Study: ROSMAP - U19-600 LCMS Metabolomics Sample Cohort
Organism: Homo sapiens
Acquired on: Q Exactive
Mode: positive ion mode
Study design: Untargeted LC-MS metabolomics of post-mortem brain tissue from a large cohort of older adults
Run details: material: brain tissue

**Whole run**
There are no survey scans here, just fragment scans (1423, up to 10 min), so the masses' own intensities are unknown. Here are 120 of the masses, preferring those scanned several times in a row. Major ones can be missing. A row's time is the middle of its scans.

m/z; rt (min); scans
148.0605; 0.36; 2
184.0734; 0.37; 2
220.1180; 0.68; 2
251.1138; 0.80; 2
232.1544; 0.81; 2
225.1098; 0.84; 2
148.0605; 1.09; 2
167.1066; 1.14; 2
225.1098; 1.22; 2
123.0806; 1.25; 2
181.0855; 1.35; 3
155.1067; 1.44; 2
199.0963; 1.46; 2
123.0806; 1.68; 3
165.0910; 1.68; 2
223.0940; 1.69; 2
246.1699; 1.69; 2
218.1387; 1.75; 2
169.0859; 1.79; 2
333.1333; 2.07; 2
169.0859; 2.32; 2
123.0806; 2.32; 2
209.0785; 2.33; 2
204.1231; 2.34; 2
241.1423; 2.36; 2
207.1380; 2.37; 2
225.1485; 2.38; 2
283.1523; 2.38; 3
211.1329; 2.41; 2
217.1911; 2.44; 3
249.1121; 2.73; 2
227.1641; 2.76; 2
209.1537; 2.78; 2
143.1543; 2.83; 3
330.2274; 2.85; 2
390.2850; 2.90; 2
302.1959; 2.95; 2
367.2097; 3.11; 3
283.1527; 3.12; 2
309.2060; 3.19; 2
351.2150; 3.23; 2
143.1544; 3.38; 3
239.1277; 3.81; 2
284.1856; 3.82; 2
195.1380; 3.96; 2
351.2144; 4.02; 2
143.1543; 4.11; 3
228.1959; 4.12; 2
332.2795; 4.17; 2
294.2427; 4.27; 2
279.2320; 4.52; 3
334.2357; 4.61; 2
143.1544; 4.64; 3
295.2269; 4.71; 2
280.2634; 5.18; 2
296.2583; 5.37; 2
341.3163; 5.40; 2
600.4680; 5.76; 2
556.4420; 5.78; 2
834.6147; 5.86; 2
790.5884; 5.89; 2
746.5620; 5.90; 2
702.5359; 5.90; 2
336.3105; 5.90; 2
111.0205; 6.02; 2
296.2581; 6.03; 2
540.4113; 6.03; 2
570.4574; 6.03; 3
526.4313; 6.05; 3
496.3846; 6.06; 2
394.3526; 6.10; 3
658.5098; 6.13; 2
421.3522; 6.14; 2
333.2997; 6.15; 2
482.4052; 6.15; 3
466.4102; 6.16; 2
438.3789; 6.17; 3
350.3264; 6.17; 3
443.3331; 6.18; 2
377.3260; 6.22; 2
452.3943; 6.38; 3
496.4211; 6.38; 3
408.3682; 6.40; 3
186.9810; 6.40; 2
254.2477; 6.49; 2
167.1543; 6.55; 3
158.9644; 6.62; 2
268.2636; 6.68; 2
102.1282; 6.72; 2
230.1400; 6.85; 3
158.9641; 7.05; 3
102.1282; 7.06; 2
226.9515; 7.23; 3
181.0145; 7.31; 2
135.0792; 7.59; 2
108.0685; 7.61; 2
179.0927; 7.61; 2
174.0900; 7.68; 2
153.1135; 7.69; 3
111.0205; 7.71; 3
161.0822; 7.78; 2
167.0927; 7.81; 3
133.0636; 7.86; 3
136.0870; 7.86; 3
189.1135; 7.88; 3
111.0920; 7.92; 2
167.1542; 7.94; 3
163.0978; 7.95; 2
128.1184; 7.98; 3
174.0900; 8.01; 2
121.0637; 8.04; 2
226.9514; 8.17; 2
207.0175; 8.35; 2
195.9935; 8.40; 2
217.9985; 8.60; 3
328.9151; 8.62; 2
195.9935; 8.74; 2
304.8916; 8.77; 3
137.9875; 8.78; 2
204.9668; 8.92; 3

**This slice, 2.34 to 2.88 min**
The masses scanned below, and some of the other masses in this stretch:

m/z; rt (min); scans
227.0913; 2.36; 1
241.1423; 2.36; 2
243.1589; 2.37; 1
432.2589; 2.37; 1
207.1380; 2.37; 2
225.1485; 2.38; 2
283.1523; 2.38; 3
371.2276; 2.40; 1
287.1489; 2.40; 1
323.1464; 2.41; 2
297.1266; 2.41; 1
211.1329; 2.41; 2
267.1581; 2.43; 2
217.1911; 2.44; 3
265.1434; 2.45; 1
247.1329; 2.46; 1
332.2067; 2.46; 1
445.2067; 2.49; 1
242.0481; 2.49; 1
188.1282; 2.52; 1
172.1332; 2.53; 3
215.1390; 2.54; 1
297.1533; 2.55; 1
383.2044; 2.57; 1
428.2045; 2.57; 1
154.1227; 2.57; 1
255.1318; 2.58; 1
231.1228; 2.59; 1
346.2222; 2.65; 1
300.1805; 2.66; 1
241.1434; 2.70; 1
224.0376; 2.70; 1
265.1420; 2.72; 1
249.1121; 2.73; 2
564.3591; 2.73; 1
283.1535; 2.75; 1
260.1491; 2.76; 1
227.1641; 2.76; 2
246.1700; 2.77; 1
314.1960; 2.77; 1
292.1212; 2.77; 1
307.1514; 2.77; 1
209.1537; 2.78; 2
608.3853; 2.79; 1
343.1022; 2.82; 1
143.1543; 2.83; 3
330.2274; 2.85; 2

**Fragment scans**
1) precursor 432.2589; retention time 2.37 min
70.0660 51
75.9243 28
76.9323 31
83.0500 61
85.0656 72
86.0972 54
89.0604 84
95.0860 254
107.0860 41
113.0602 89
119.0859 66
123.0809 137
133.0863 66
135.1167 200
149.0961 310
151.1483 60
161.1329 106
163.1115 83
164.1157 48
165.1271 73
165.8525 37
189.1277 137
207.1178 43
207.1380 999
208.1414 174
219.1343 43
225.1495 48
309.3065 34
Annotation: Likely formula C21H34O8 ([M+NH4]+, ion C21H38NO8+).
Assigned peaks:
- 83.0500 C5H7O+
- 85.0656 C5H9O+
- 89.0604 C4H9O2+
- 95.0860 C7H11+
- 107.0860 C8H11+
- 113.0602 C6H9O2+
- 119.0859 C9H11+
- 123.0809 C8H11O+
- 133.0863 C6H13O3+
- 135.1167 C10H15+
- 149.0961 C10H13O+
- 151.1483 C11H19+
- 161.1329 C12H17+
- 163.1115 C11H15O+
- 165.1271 C11H17O+
- 189.1277 C13H17O+
- 207.1178 C16H15+
- 207.1380 C13H19O2+
- 225.1495 C13H21O3+

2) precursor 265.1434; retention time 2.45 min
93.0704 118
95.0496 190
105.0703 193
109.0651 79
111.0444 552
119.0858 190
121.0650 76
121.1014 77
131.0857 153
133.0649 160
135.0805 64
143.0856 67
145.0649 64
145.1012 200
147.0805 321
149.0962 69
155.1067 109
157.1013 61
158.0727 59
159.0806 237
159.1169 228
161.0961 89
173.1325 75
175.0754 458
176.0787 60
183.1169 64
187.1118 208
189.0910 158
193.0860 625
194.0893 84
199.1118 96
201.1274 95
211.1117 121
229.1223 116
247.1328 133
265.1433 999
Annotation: Ion formula C15H21O4+; adduct and structure open.
Assigned peaks:
- 93.0704 C7H9+ (C8H12O4 lost)
- 95.0496 C6H7O+ (C9H14O3 lost)
- 105.0703 C8H9+ (C7H12O4 lost)
- 109.0651 C7H9O+ (C8H12O3 lost)
- 111.0444 C6H7O2+ (C9H14O2 lost)
- 119.0858 C9H11+ (C6H10O4 lost)
- 121.0650 C8H9O+ (C7H12O3 lost)
- 121.1014 C9H13+ (C6H8O4 lost)
- 131.0857 C10H11+ (C5H10O4 lost)
- 133.0649 C9H9O+ (C6H12O3 lost)
- 135.0805 C9H11O+ (C6H10O3 lost)
- 143.0856 C11H11+ (C4H10O4 lost)
- 145.0649 C10H9O+ (C5H12O3 lost)
- 145.1012 C11H13+ (C4H8O4 lost)
- 147.0805 C10H11O+ (C5H10O3 lost)
- 149.0962 C10H13O+ (C5H8O3 lost)
- 155.1067 C9H15O2+ (C6H6O2 lost)
- 157.1013 C12H13+ (C3H8O4 lost)
- 159.0806 C11H11O+ (C4H10O3 lost)
- 159.1169 C12H15+ (C3H6O4 lost)
- 161.0961 C11H13O+ (C4H8O3 lost)
- 173.1325 C13H17+ (C2H4O4 lost)
- 175.0754 C11H11O2+ (C4H10O2 lost)
- 183.1169 C14H15+
- 187.1118 C13H15O+ (C2H6O3 lost)
- 189.0910 C12H13O2+ (C3H8O2 lost)
- 193.0860 C11H13O3+ (C4H8O lost)
- 199.1118 C14H15O+
- 201.1274 C14H17O+ (CH2O2 + H2O lost)
- 211.1117 C15H15O+ (3 H2O lost)
- 229.1223 C15H17O2+ (2 H2O lost)
- 247.1328 C15H19O3+ (H2O lost)
- 265.1433 precursor

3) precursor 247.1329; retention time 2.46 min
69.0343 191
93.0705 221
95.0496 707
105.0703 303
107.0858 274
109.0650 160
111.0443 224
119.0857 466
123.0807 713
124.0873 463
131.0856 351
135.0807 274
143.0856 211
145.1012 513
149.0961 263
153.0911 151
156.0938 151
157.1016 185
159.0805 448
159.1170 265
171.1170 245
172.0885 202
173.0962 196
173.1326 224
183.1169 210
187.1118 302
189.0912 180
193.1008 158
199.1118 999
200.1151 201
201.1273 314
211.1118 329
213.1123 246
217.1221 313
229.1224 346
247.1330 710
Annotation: Ion formula C15H19O3+; adduct and structure open.
Assigned peaks:
- 69.0343 C4H5O+ (C11H14O2 lost)
- 93.0705 C7H9+ (C8H10O3 lost)
- 95.0496 C6H7O+ (C9H12O2 lost)
- 105.0703 C8H9+ (C7H10O3 lost)
- 107.0858 C8H11+ (C7H8O3 lost)
- 109.0650 C7H9O+ (C8H10O2 lost)
- 111.0443 C6H7O2+ (C9H12O lost)
- 119.0857 C9H11+ (C6H8O3 lost)
- 123.0807 C8H11O+ (C7H8O2 lost)
- 131.0856 C10H11+ (C5H8O3 lost)
- 135.0807 C9H11O+ (C6H8O2 lost)
- 143.0856 C11H11+ (C4H8O3 lost)
- 145.1012 C11H13+ (C4H6O3 lost)
- 149.0961 C10H13O+ (C5H6O2 lost)
- 153.0911 C9H13O2+ (C6H6O lost)
- 156.0938 C12H12+•
- 157.1016 C12H13+ (C3H6O3 lost)
- 159.0805 C11H11O+ (C4H8O2 lost)
- 159.1170 C12H15+ (C3H4O3 lost)
- 171.1170 C13H15+ (C2H4O3 lost)
- 172.0885 C12H12O+•
- 173.0962 C12H13O+ (C3H6O2 lost)
- 173.1326 C13H17+ (C2H2O3 lost)
- 183.1169 C14H15+ (CH2O2 + H2O lost)
- 187.1118 C13H15O+ (C2H4O2 lost)
- 189.0912 C12H13O2+ (C3H6O lost)
- 193.1008 C15H13+ (3 H2O lost)
- 199.1118 C14H15O+ (CH4O2 lost)
- 201.1273 C14H17O+ (CH2O2 lost)
- 211.1118 C15H15O+ (2 H2O lost)
- 217.1221 C14H17O2+ (CH2O lost)
- 229.1224 C15H17O2+ (H2O lost)
- 247.1330 precursor

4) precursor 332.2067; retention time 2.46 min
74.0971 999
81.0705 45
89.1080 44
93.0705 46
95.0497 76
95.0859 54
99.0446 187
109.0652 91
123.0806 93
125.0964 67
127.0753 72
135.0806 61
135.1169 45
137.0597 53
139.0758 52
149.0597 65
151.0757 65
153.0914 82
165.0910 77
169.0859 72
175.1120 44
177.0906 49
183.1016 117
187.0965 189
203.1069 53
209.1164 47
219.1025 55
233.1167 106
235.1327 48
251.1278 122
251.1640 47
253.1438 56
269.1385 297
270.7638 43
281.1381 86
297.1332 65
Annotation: Ion formula C16H30NO6+; adduct and structure open.
Assigned peaks:
- 81.0705 C6H9+
- 93.0705 C7H9+
- 95.0497 C6H7O+
- 95.0859 C7H11+
- 99.0446 C5H7O2+
- 109.0652 C7H9O+
- 123.0806 C8H11O+
- 125.0964 C8H13O+
- 127.0753 C7H11O2+
- 135.0806 C9H11O+
- 135.1169 C10H15+ (C6H15NO6 lost)
- 137.0597 C8H9O2+
- 139.0758 C8H11O2+ (C8H19NO4 lost)
- 149.0597 C9H9O2+
- 151.0757 C9H11O2+
- 153.0914 C9H13O2+ (C7H17NO4 lost)
- 165.0910 C10H13O2+
- 169.0859 C9H13O3+ (C7H17NO3 lost)
- 175.1120 C12H15O+
- 177.0906 C11H13O2+
- 183.1016 C10H15O3+ (C6H15NO3 lost)
- 187.0965 C9H15O4+ (C7H15NO2 lost)
- 203.1069 C13H15O2+
- 219.1025 C13H15O3+
- 235.1327 C14H19O3+
- 251.1278 C14H19O4+
- 251.1640 C15H23O3+
- 253.1438 C14H21O4+
- 269.1385 C14H21O5+

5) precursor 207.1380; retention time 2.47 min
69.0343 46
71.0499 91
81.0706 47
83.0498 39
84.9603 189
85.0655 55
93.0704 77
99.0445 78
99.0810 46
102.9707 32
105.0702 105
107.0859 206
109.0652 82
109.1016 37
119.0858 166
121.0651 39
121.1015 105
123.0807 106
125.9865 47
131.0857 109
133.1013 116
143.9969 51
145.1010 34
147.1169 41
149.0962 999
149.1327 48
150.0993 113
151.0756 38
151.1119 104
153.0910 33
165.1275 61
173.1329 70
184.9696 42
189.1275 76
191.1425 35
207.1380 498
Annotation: Ion formula C13H19O2+; adduct and structure open. May be an in-source fragment.
Assigned peaks:
- 69.0343 C4H5O+ (C9H14O lost)
- 71.0499 C4H7O+ (C9H12O lost)
- 81.0706 C6H9+ (C7H10O2 lost)
- 85.0655 C5H9O+ (C8H10O lost)
- 93.0704 C7H9+ (C6H10O2 lost)
- 99.0445 C5H7O2+ (C8H12 lost)
- 99.0810 C6H11O+ (C7H8O lost)
- 105.0702 C8H9+ (C5H10O2 lost)
- 107.0859 C8H11+ (C5H8O2 lost)
- 109.0652 C7H9O+ (C6H10O lost)
- 119.0858 C9H11+ (C4H8O2 lost)
- 121.1015 C9H13+ (C4H6O2 lost)
- 123.0807 C8H11O+ (C5H8O lost)
- 131.0857 C10H11+ (C3H8O2 lost)
- 133.1013 C10H13+ (C3H6O2 lost)
- 147.1169 C11H15+ (C2H4O2 lost)
- 149.0962 C10H13O+ (C3H6O lost)
- 149.1327 C11H17+ (C2H2O2 lost)
- 151.1119 C10H15O+ (C3H4O lost)
- 165.1275 C11H17O+ (C2H2O lost)
- 189.1275 C13H17O+ (H2O lost)
- 207.1380 precursor

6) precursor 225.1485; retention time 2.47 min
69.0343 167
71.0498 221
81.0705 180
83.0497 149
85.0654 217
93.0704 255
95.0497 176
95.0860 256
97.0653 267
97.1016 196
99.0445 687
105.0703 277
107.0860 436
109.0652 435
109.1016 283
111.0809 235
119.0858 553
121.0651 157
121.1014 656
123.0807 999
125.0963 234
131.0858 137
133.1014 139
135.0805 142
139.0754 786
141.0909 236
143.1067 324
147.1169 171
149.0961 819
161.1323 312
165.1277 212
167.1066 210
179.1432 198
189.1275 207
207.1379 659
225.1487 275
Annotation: Ion formula C13H21O3+; adduct and structure open.
Assigned peaks:
- 69.0343 C4H5O+ (C9H16O2 lost)
- 71.0498 C4H7O+ (C9H14O2 lost)
- 81.0705 C6H9+ (C7H12O3 lost)
- 83.0497 C5H7O+ (C8H14O2 lost)
- 85.0654 C5H9O+ (C8H12O2 lost)
- 93.0704 C7H9+ (C6H12O3 lost)
- 95.0497 C6H7O+ (C7H14O2 lost)
- 95.0860 C7H11+ (C6H10O3 lost)
- 97.0653 C6H9O+ (C7H12O2 lost)
- 97.1016 C7H13+ (C6H8O3 lost)
- 99.0445 C5H7O2+ (C8H14O lost)
- 105.0703 C8H9+ (C5H12O3 lost)
- 107.0860 C8H11+ (C5H10O3 lost)
- 109.0652 C7H9O+ (C6H12O2 lost)
- 109.1016 C8H13+ (C5H8O3 lost)
- 111.0809 C7H11O+ (C6H10O2 lost)
- 119.0858 C9H11+ (C4H10O3 lost)
- 121.0651 C8H9O+ (C5H12O2 lost)
- 121.1014 C9H13+ (C4H8O3 lost)
- 123.0807 C8H11O+ (C5H10O2 lost)
- 125.0963 C8H13O+ (C5H8O2 lost)
- 131.0858 C10H11+
- 133.1014 C10H13+ (C3H8O3 lost)
- 135.0805 C9H11O+ (C4H10O2 lost)
- 139.0754 C8H11O2+ (C5H10O lost)
- 141.0909 C8H13O2+ (C5H8O lost)
- 143.1067 C8H15O2+ (C5H6O lost)
- 147.1169 C11H15+ (C2H6O3 lost)
- 149.0961 C10H13O+ (C3H8O2 lost)
- 161.1323 C12H17+ (CH2O2 + H2O lost)
- 165.1277 C11H17O+ (C2H4O2 lost)
- 167.1066 C10H15O2+ (C3H6O lost)
- 179.1432 C12H19O+ (CH2O2 lost)
- 189.1275 C13H17O+ (2 H2O lost)
- 207.1379 C13H19O2+ (H2O lost)
- 225.1487 precursor

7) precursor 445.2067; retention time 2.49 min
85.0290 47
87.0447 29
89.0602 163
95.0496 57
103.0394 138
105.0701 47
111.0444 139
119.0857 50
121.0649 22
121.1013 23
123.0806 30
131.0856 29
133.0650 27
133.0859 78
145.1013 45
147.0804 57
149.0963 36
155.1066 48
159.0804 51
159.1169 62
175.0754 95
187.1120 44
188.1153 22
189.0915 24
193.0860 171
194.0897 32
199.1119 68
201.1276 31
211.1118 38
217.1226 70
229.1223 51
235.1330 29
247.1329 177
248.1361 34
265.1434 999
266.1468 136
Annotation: Level 3: C21H32O10 | [M+H]+ | CC(C=CC1(O)C2(C)COC1(C)CC(OC1OC(CO)C(O)C(O)C1O)C2)=CC(=O)O or isomer. Compound class: Prenol lipids.
Assigned peaks:
- 85.0290 C4H5O2+
- 95.0496 C6H7O+
- 105.0701 C8H9+
- 111.0444 C6H7O2+
- 119.0857 C9H11+
- 121.0649 C8H9O+
- 123.0806 C8H11O+
- 131.0856 C10H11+
- 133.0650 C9H9O+
- 145.1013 C11H13+
- 147.0804 C10H11O+
- 149.0963 C10H13O+
- 159.0804 C11H11O+
- 159.1169 C12H15+
- 175.0754 C11H11O2+
- 187.1120 C13H15O+
- 189.0915 C12H13O2+
- 193.0860 C11H13O3+
- 199.1119 C14H15O+
- 201.1276 C14H17O+
- 211.1118 C15H15O+
- 217.1226 C14H17O2+
- 229.1223 C15H17O2+
- 247.1329 C15H19O3+ (C6H14O7 lost)
- 265.1434 C15H21O4+ (C6H12O6 lost)

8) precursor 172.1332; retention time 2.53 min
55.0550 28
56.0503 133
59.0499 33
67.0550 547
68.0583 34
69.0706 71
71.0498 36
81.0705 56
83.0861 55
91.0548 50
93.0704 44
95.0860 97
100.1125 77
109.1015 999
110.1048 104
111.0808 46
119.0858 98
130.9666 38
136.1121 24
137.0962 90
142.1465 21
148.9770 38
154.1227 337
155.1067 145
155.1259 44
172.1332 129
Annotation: Ion formula C9H18NO2+; adduct and structure open.
Assigned peaks:
- 67.0550 C5H7+ (C4H11NO2 lost)
- 69.0706 C5H9+ (C4H9NO2 lost)
- 81.0705 C6H9+ (C3H9NO2 lost)
- 83.0861 C6H11+ (C3H7NO2 lost)
- 91.0548 C7H7+
- 93.0704 C7H9+
- 95.0860 C7H11+ (C2H7NO2 lost)
- 109.1015 C8H13+ (CH5NO2 lost)
- 111.0808 C7H11O+ (C2H7NO lost)
- 119.0858 C9H11+ (2 H2O + NH3 lost)
- 137.0962 C9H13O+ (H2O + NH3 lost)
- 154.1227 C9H16NO+ (H2O lost)
- 155.1067 C9H15O2+ (NH3 lost)
- 172.1332 precursor

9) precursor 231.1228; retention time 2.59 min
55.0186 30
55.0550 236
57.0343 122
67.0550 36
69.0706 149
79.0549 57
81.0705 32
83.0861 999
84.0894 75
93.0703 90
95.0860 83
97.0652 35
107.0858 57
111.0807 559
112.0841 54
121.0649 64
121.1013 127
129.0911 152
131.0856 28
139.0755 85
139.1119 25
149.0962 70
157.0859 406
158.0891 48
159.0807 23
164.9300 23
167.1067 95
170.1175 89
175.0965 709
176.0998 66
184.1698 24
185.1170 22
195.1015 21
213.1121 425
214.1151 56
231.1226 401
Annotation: Likely formula C11H18O5 ([M+H]+, ion C11H19O5+).
Assigned peaks:
- 55.0550 C4H7+ (C7H12O5 lost)
- 57.0343 C3H5O+ (C8H14O4 lost)
- 69.0706 C5H9+ (C6H10O5 lost)
- 79.0549 C6H7+ (C5H12O5 lost)
- 83.0861 C6H11+ (C5H8O5 lost)
- 93.0703 C7H9+ (C4H10O5 lost)
- 95.0860 C7H11+ (C4H8O5 lost)
- 107.0858 C8H11+ (C3H8O5 lost)
- 111.0807 C7H11O+ (C4H8O4 lost)
- 121.0649 C8H9O+
- 121.1013 C9H13+ (C2H6O5 lost)
- 129.0911 C7H13O2+ (C4H6O3 lost)
- 139.0755 C8H11O2+ (C3H8O3 lost)
- 149.0962 C10H13O+
- 157.0859 C8H13O3+ (C3H6O2 lost)
- 167.1067 C10H15O2+ (CH2O2 + H2O lost)
- 175.0965 C8H15O4+ (C3H4O lost)
- 213.1121 C11H17O4+ (H2O lost)
- 231.1226 precursor
Structure candidates for C11H18O5 [M+H]+, most likely first:
- 8-(oxiran-2-ylmethoxy)-8-oxooctanoic acid, O=C(O)CCCCCCC(=O)OCC1CO1: 0.28
- not listed: 0.72

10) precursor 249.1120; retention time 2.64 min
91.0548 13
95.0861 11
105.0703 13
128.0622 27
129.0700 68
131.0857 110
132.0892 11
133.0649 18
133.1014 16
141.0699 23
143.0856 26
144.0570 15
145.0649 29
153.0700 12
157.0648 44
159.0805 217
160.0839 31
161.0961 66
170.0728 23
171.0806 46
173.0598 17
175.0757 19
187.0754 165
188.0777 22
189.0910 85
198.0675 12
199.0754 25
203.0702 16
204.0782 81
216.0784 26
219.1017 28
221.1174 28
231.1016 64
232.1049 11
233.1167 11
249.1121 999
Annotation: Ion formula C14H17O4+; adduct and structure open.
Assigned peaks:
- 91.0548 C7H7+ (C7H10O4 lost)
- 95.0861 C7H11+ (C7H6O4 lost)
- 105.0703 C8H9+ (C6H8O4 lost)
- 128.0622 C10H8+•
- 129.0700 C10H9+ (C4H8O4 lost)
- 131.0857 C10H11+ (C4H6O4 lost)
- 133.0649 C9H9O+ (C5H8O3 lost)
- 133.1014 C10H13+ (C4H4O4 lost)
- 141.0699 C11H9+ (C3H8O4 lost)
- 143.0856 C11H11+ (C3H6O4 lost)
- 145.0649 C10H9O+ (C4H8O3 lost)
- 153.0700 C12H9+
- 157.0648 C11H9O+ (C3H8O3 lost)
- 159.0805 C11H11O+ (C3H6O3 lost)
- 161.0961 C11H13O+ (C3H4O3 lost)
- 170.0728 C12H10O+•
- 171.0806 C12H11O+ (C2H6O3 lost)
- 173.0598 C11H9O2+ (C3H8O2 lost)
- 175.0757 C11H11O2+ (C3H6O2 lost)
- 187.0754 C12H11O2+ (C2H6O2 lost)
- 189.0910 C12H13O2+ (C2H4O2 lost)
- 199.0754 C13H11O2+
- 203.0702 C12H11O3+ (C2H6O lost)
- 204.0782 C12H12O3+•
- 216.0784 C13H12O3+•
- 219.1017 C13H15O3+ (CH2O lost)
- 221.1174 C13H17O3+ (CO lost)
- 231.1016 C14H15O3+ (H2O lost)
- 249.1121 precursor

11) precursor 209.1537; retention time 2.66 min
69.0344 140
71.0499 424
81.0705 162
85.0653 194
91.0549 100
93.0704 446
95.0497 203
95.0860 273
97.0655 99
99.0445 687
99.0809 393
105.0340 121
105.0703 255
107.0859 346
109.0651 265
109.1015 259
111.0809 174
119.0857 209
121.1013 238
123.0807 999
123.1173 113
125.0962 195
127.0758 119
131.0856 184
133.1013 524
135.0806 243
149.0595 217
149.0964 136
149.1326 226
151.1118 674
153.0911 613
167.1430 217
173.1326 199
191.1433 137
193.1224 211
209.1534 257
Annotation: Ion formula C13H21O2+; adduct and structure open.
Assigned peaks:
- 69.0344 C4H5O+ (C9H16O lost)
- 71.0499 C4H7O+ (C9H14O lost)
- 81.0705 C6H9+ (C7H12O2 lost)
- 85.0653 C5H9O+ (C8H12O lost)
- 91.0549 C7H7+ (C6H14O2 lost)
- 93.0704 C7H9+ (C6H12O2 lost)
- 95.0497 C6H7O+ (C7H14O lost)
- 95.0860 C7H11+ (C6H10O2 lost)
- 97.0655 C6H9O+ (C7H12O lost)
- 99.0445 C5H7O2+ (C8H14 lost)
- 99.0809 C6H11O+ (C7H10O lost)
- 105.0340 C7H5O+
- 105.0703 C8H9+ (C5H12O2 lost)
- 107.0859 C8H11+ (C5H10O2 lost)
- 109.0651 C7H9O+ (C6H12O lost)
- 109.1015 C8H13+ (C5H8O2 lost)
- 111.0809 C7H11O+ (C6H10O lost)
- 119.0857 C9H11+ (C4H10O2 lost)
- 121.1013 C9H13+ (C4H8O2 lost)
- 123.0807 C8H11O+ (C5H10O lost)
- 123.1173 C9H15+ (C4H6O2 lost)
- 125.0962 C8H13O+ (C5H8O lost)
- 127.0758 C7H11O2+ (C6H10 lost)
- 131.0856 C10H11+
- 133.1013 C10H13+ (C3H8O2 lost)
- 135.0806 C9H11O+ (C4H10O lost)
- 149.0964 C10H13O+ (C3H8O lost)
- 149.1326 C11H17+ (C2H4O2 lost)
- 151.1118 C10H15O+ (C3H6O lost)
- 153.0911 C9H13O2+ (C4H8 lost)
- 167.1430 C11H19O+ (C2H2O lost)
- 173.1326 C13H17+ (2 H2O lost)
- 191.1433 C13H19O+ (H2O lost)
- 193.1224 C12H17O2+ (CH4 lost)
- 209.1534 precursor

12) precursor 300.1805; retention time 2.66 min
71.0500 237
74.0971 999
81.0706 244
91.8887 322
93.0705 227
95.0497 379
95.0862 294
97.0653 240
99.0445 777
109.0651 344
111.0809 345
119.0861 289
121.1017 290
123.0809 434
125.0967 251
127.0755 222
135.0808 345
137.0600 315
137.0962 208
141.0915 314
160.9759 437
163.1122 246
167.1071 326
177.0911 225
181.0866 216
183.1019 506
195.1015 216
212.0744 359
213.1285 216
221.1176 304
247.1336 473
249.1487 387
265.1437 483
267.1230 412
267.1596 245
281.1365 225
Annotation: Ion formula C15H26NO5+; adduct and structure open.
Assigned peaks:
- 71.0500 C4H7O+
- 81.0706 C6H9+
- 93.0705 C7H9+
- 95.0497 C6H7O+
- 95.0862 C7H11+
- 97.0653 C6H9O+
- 99.0445 C5H7O2+
- 109.0651 C7H9O+ (C8H17NO4 lost)
- 111.0809 C7H11O+ (C8H15NO4 lost)
- 119.0861 C9H11+ (C6H15NO5 lost)
- 121.1017 C9H13+ (C6H13NO5 lost)
- 123.0809 C8H11O+ (C7H15NO4 lost)
- 125.0967 C8H13O+ (C7H13NO4 lost)
- 127.0755 C7H11O2+ (C8H15NO3 lost)
- 135.0808 C9H11O+ (C6H15NO4 lost)
- 137.0600 C8H9O2+ (C7H17NO3 lost)
- 137.0962 C9H13O+ (C6H13NO4 lost)
- 141.0915 C8H13O2+ (C7H13NO3 lost)
- 163.1122 C11H15O+ (C4H11NO4 lost)
- 167.1071 C10H15O2+ (C5H11NO3 lost)
- 181.0866 C10H13O3+ (C5H13NO2 lost)
- 183.1019 C10H15O3+ (C5H11NO2 lost)
- 195.1015 C11H15O3+ (C4H11NO2 lost)
- 221.1176 C13H17O3+
- 247.1336 C15H19O3+ (2 H2O + NH3 lost)
- 265.1437 C15H21O4+ (H2O + NH3 lost)

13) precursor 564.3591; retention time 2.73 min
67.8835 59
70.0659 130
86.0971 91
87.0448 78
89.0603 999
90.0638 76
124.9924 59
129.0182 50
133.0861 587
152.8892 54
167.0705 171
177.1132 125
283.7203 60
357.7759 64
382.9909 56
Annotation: [M+NH4]+ of C24H50O13: dodecaethylene glycol, OCCOCCOCCOCCOCCOCCOCCOCCOCCOCCOCCOCCO. Likely class: Organooxygen compounds.
Assigned peaks:
- 87.0448 C4H7O2+
- 89.0603 C4H9O2+ from *CCOCCO
- 129.0182 C5H5O4+
- 133.0861 C6H13O3+ from *CCOCCOCCO
- 167.0705 C9H11O3+
- 177.1132 C8H17O4+ from *CCOCCOCCOCCO
Structure candidates for C24H50O13 [M+NH4]+, most likely first:
- dodecaethylene glycol, OCCOCCOCCOCCOCCOCCOCCOCCOCCOCCOCCOCCO: 0.92
- not listed: 0.08

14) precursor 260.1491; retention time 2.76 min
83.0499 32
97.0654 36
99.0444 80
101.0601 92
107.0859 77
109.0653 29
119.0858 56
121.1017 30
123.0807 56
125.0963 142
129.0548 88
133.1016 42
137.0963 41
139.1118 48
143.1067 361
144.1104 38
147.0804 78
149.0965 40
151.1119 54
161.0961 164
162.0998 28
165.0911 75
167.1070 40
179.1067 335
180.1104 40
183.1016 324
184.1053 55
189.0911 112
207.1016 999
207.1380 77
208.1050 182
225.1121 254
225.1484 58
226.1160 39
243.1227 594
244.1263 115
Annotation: Ion formula C12H22NO5+; adduct and structure open.
Assigned peaks:
- 99.0444 C5H7O2+ (C7H15NO3 lost)
- 101.0601 C5H9O2+ (C7H13NO3 lost)
- 107.0859 C8H11+ (C4H11NO5 lost)
- 119.0858 C9H11+
- 123.0807 C8H11O+ (C4H11NO4 lost)
- 125.0963 C8H13O+ (C4H9NO4 lost)
- 129.0548 C6H9O3+ (C6H13NO2 lost)
- 133.1016 C10H13+
- 137.0963 C9H13O+ (C3H9NO4 lost)
- 139.1118 C9H15O+ (C3H7NO4 lost)
- 143.1067 C8H15O2+ (C4H7NO3 lost)
- 147.0804 C10H11O+
- 151.1119 C10H15O+ (C2H7NO4 lost)
- 161.0961 C11H13O+
- 165.0911 C10H13O2+
- 167.1070 C10H15O2+ (C2H7NO3 lost)
- 179.1067 C11H15O2+
- 183.1016 C10H15O3+ (C2H7NO2 lost)
- 189.0911 C12H13O2+
- 207.1016 C12H15O3+ (2 H2O + NH3 lost)
- 225.1121 C12H17O4+ (H2O + NH3 lost)
- 243.1227 C12H19O5+ (NH3 lost)

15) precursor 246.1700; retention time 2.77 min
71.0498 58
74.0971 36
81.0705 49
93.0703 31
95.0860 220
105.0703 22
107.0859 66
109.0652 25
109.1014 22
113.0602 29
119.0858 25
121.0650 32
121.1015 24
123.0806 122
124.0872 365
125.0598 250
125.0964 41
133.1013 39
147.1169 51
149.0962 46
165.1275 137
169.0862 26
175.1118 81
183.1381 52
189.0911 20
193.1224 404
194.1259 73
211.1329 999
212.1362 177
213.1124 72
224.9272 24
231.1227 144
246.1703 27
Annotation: Likely formula C12H20O4 ([M+NH4]+, ion C12H24NO4+).
Assigned peaks:
- 71.0498 C4H7O+ (C8H17NO3 lost)
- 81.0705 C6H9+ (C6H15NO4 lost)
- 95.0860 C7H11+ (C5H13NO4 lost)
- 107.0859 C8H11+
- 123.0806 C8H11O+
- 125.0598 C7H9O2+
- 125.0964 C8H13O+ (C4H11NO3 lost)
- 147.1169 C11H15+
- 149.0962 C10H13O+
- 165.1275 C11H17O+
- 175.1118 C12H15O+
- 183.1381 C11H19O2+ (CH5NO2 lost)
- 193.1224 C12H17O2+ (2 H2O + NH3 lost)
- 211.1329 C12H19O3+ (H2O + NH3 lost)
- 246.1703 precursor

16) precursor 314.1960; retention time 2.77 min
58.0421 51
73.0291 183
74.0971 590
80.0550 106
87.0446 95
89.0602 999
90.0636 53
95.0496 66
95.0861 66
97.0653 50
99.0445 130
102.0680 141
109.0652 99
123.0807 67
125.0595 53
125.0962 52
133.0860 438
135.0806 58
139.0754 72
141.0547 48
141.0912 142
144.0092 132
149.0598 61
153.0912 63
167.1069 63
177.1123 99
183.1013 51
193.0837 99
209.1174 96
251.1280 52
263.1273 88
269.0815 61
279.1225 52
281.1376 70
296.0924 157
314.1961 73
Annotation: Ion formula C16H28NO5+; adduct and structure open.
Assigned peaks:
- 73.0291 C3H5O2+
- 87.0446 C4H7O2+
- 89.0602 C4H9O2+
- 95.0496 C6H7O+
- 95.0861 C7H11+
- 97.0653 C6H9O+
- 99.0445 C5H7O2+
- 109.0652 C7H9O+
- 123.0807 C8H11O+ (C8H17NO4 lost)
- 125.0595 C7H9O2+ (C9H19NO3 lost)
- 125.0962 C8H13O+ (C8H15NO4 lost)
- 133.0860 C6H13O3+ (C10H15NO2 lost)
- 135.0806 C9H11O+ (C7H17NO4 lost)
- 139.0754 C8H11O2+ (C8H17NO3 lost)
- 141.0547 C7H9O3+ (C9H19NO2 lost)
- 141.0912 C8H13O2+ (C8H15NO3 lost)
- 149.0598 C9H9O2+
- 153.0912 C9H13O2+ (C7H15NO3 lost)
- 167.1069 C10H15O2+ (C6H13NO3 lost)
- 177.1123 C8H17O4+ (C8H11NO lost)
- 183.1013 C10H15O3+ (C6H13NO2 lost)
- 209.1174 C12H17O3+ (C4H11NO2 lost)
- 251.1280 C14H19O4+
- 314.1961 precursor

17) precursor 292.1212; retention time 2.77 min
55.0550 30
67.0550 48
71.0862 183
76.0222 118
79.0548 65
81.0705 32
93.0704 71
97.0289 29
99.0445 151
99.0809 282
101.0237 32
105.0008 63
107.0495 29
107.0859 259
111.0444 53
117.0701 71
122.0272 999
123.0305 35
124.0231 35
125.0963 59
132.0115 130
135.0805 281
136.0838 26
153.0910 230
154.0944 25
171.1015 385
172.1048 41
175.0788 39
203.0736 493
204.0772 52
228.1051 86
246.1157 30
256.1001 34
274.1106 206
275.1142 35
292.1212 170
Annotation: Likely formula C12H21NO5S ([M+H]+, ion C12H22NO5S+). Likely class: Carboxylic acids and derivatives.
Assigned peaks:
- 67.0550 C5H7+
- 71.0862 C5H11+
- 76.0222 C2H6NS+
- 79.0548 C6H7+
- 93.0704 C7H9+ (C5H13NO5S lost)
- 99.0445 C5H7O2+ (C7H15NO3S lost)
- 99.0809 C6H11O+ (C6H11NO4S lost)
- 105.0008 C3H5O2S+ (C9H17NO3 lost)
- 107.0859 C8H11+ (C4H11NO5S lost)
- 111.0444 C6H7O2+ (C6H15NO3S lost)
- 117.0701 C9H9+
- 122.0272 C3H8NO2S+ (C9H14O3 lost)
- 125.0963 C8H13O+ (C4H9NO4S lost)
- 132.0115 C4H6NO2S+ (C8H16O3 lost)
- 135.0805 C9H11O+
- 153.0910 C9H13O2+ (C3H9NO3S lost)
- 171.1015 C9H15O3+ (C3H7NO2S lost)
- 203.0736 C9H15O3S+ (C3H7NO2 lost)
- 228.1051 C11H18NO2S+ (CH2O2 + H2O lost)
- 274.1106 C12H20NO4S+ (H2O lost)
- 292.1212 precursor

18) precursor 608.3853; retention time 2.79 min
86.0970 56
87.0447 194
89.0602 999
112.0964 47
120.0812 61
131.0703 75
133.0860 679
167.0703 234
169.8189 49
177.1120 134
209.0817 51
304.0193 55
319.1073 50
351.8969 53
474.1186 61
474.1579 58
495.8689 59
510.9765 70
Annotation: [M+NH4]+ of C26H54O14: HO-PEG13-OH, OCCOCCOCCOCCOCCOCCOCCOCCOCCOCCOCCOCCOCCO. Likely class: Organooxygen compounds.
Assigned peaks:
- 87.0447 C4H7O2+
- 89.0602 C4H9O2+ from *CCOCCO
- 131.0703 C6H11O3+
- 133.0860 C6H13O3+ from *CCOCCOCCO
- 167.0703 C9H11O3+
- 177.1120 C8H17O4+ from *CCOCCOCCOCCO
- 209.0817 C11H13O4+
Structure candidates for C26H54O14 [M+NH4]+, most likely first:
- HO-PEG13-OH, OCCOCCOCCOCCOCCOCCOCCOCCOCCOCCOCCOCCOCCO: 0.93
- not listed: 0.07

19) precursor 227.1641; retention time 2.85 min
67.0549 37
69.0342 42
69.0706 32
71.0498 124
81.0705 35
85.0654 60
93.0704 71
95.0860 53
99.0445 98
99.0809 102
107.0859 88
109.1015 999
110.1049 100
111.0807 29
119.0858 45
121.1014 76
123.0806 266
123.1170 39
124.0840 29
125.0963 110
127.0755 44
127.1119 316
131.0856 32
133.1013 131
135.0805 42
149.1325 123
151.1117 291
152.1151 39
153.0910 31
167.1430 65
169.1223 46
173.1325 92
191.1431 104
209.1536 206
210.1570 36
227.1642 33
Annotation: Ion formula C13H23O3+; adduct and structure open.
Assigned peaks:
- 69.0342 C4H5O+ (C9H18O2 lost)
- 71.0498 C4H7O+ (C9H16O2 lost)
- 85.0654 C5H9O+ (C8H14O2 lost)
- 93.0704 C7H9+ (C6H14O3 lost)
- 95.0860 C7H11+ (C6H12O3 lost)
- 99.0445 C5H7O2+ (C8H16O lost)
- 99.0809 C6H11O+ (C7H12O2 lost)
- 107.0859 C8H11+ (C5H12O3 lost)
- 109.1015 C8H13+ (C5H10O3 lost)
- 119.0858 C9H11+
- 121.1014 C9H13+ (C4H10O3 lost)
- 123.0806 C8H11O+ (C5H12O2 lost)
- 125.0963 C8H13O+ (C5H10O2 lost)
- 127.0755 C7H11O2+ (C6H12O lost)
- 127.1119 C8H15O+ (C5H8O2 lost)
- 133.1013 C10H13+
- 149.1325 C11H17+ (C2H6O3 lost)
- 151.1117 C10H15O+ (C3H8O2 lost)
- 167.1430 C11H19O+ (C2H4O2 lost)
- 169.1223 C10H17O2+ (C3H6O lost)
- 173.1325 C13H17+ (3 H2O lost)
- 191.1431 C13H19O+ (2 H2O lost)
- 209.1536 C13H21O2+ (H2O lost)
- 227.1642 precursor

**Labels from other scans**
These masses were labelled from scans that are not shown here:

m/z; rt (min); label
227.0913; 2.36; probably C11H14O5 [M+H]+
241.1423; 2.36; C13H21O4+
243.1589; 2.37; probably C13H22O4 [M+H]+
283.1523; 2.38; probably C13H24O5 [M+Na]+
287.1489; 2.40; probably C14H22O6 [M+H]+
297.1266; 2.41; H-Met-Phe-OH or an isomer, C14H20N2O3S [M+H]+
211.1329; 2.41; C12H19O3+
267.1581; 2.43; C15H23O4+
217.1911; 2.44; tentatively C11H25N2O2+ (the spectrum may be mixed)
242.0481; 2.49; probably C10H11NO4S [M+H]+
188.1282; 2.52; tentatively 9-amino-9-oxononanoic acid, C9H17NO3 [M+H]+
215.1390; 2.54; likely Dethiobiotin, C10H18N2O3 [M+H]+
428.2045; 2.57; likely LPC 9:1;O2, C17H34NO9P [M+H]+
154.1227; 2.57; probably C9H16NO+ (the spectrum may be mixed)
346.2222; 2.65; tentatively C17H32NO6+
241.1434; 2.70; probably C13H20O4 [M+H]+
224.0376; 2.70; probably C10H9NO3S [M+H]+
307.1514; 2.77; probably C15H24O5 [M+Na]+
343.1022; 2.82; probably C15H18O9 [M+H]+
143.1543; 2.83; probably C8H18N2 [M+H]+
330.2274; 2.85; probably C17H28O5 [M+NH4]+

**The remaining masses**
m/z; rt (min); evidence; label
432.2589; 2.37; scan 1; probably C21H34O8 [M+NH4]+
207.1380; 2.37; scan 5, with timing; probably [M+H-2H2O]+ of the molecule that gives 243.1589 (C13H22O4)
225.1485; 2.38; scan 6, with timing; probably [M+H-H2O]+ of the molecule that gives 243.1589 (C13H22O4)
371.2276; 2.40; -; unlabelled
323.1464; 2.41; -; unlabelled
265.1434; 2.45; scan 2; C15H21O4+
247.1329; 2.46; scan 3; C15H19O3+
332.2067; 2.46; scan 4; C16H30NO6+
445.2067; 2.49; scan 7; tentatively CC(C=CC1(O)C2(C)COC1(C)CC(OC1OC(CO)C(O)C(O)C1O)C2)=CC(=O)O or an isomer, C21H32O10 [M+H]+
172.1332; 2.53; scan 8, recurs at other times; C9H18NO2+ (perhaps background, or a peak's tail)
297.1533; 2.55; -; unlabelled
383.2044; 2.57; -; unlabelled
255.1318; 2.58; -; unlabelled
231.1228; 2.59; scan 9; probably C11H18O5 [M+H]+
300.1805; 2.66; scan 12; C15H26NO5+
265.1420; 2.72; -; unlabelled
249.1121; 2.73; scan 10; C14H17O4+
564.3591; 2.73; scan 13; dodecaethylene glycol, C24H50O13 [M+NH4]+, usually a lab contaminant
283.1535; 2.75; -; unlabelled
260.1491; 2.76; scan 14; C12H22NO5+
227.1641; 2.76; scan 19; C13H23O3+
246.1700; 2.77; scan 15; probably C12H20O4 [M+NH4]+
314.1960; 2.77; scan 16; C16H28NO5+
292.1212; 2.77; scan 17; probably C12H21NO5S [M+H]+
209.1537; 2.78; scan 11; C13H21O2+
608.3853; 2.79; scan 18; HO-PEG13-OH, C26H54O14 [M+NH4]+, usually a lab contaminant

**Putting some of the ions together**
- At 2.37 min, 3 masses probably come from one molecule, C13H22O4: 243.1589 [M+H]+, 225.1485 [M+H-H2O]+ and 207.1380 [M+H-2H2O]+.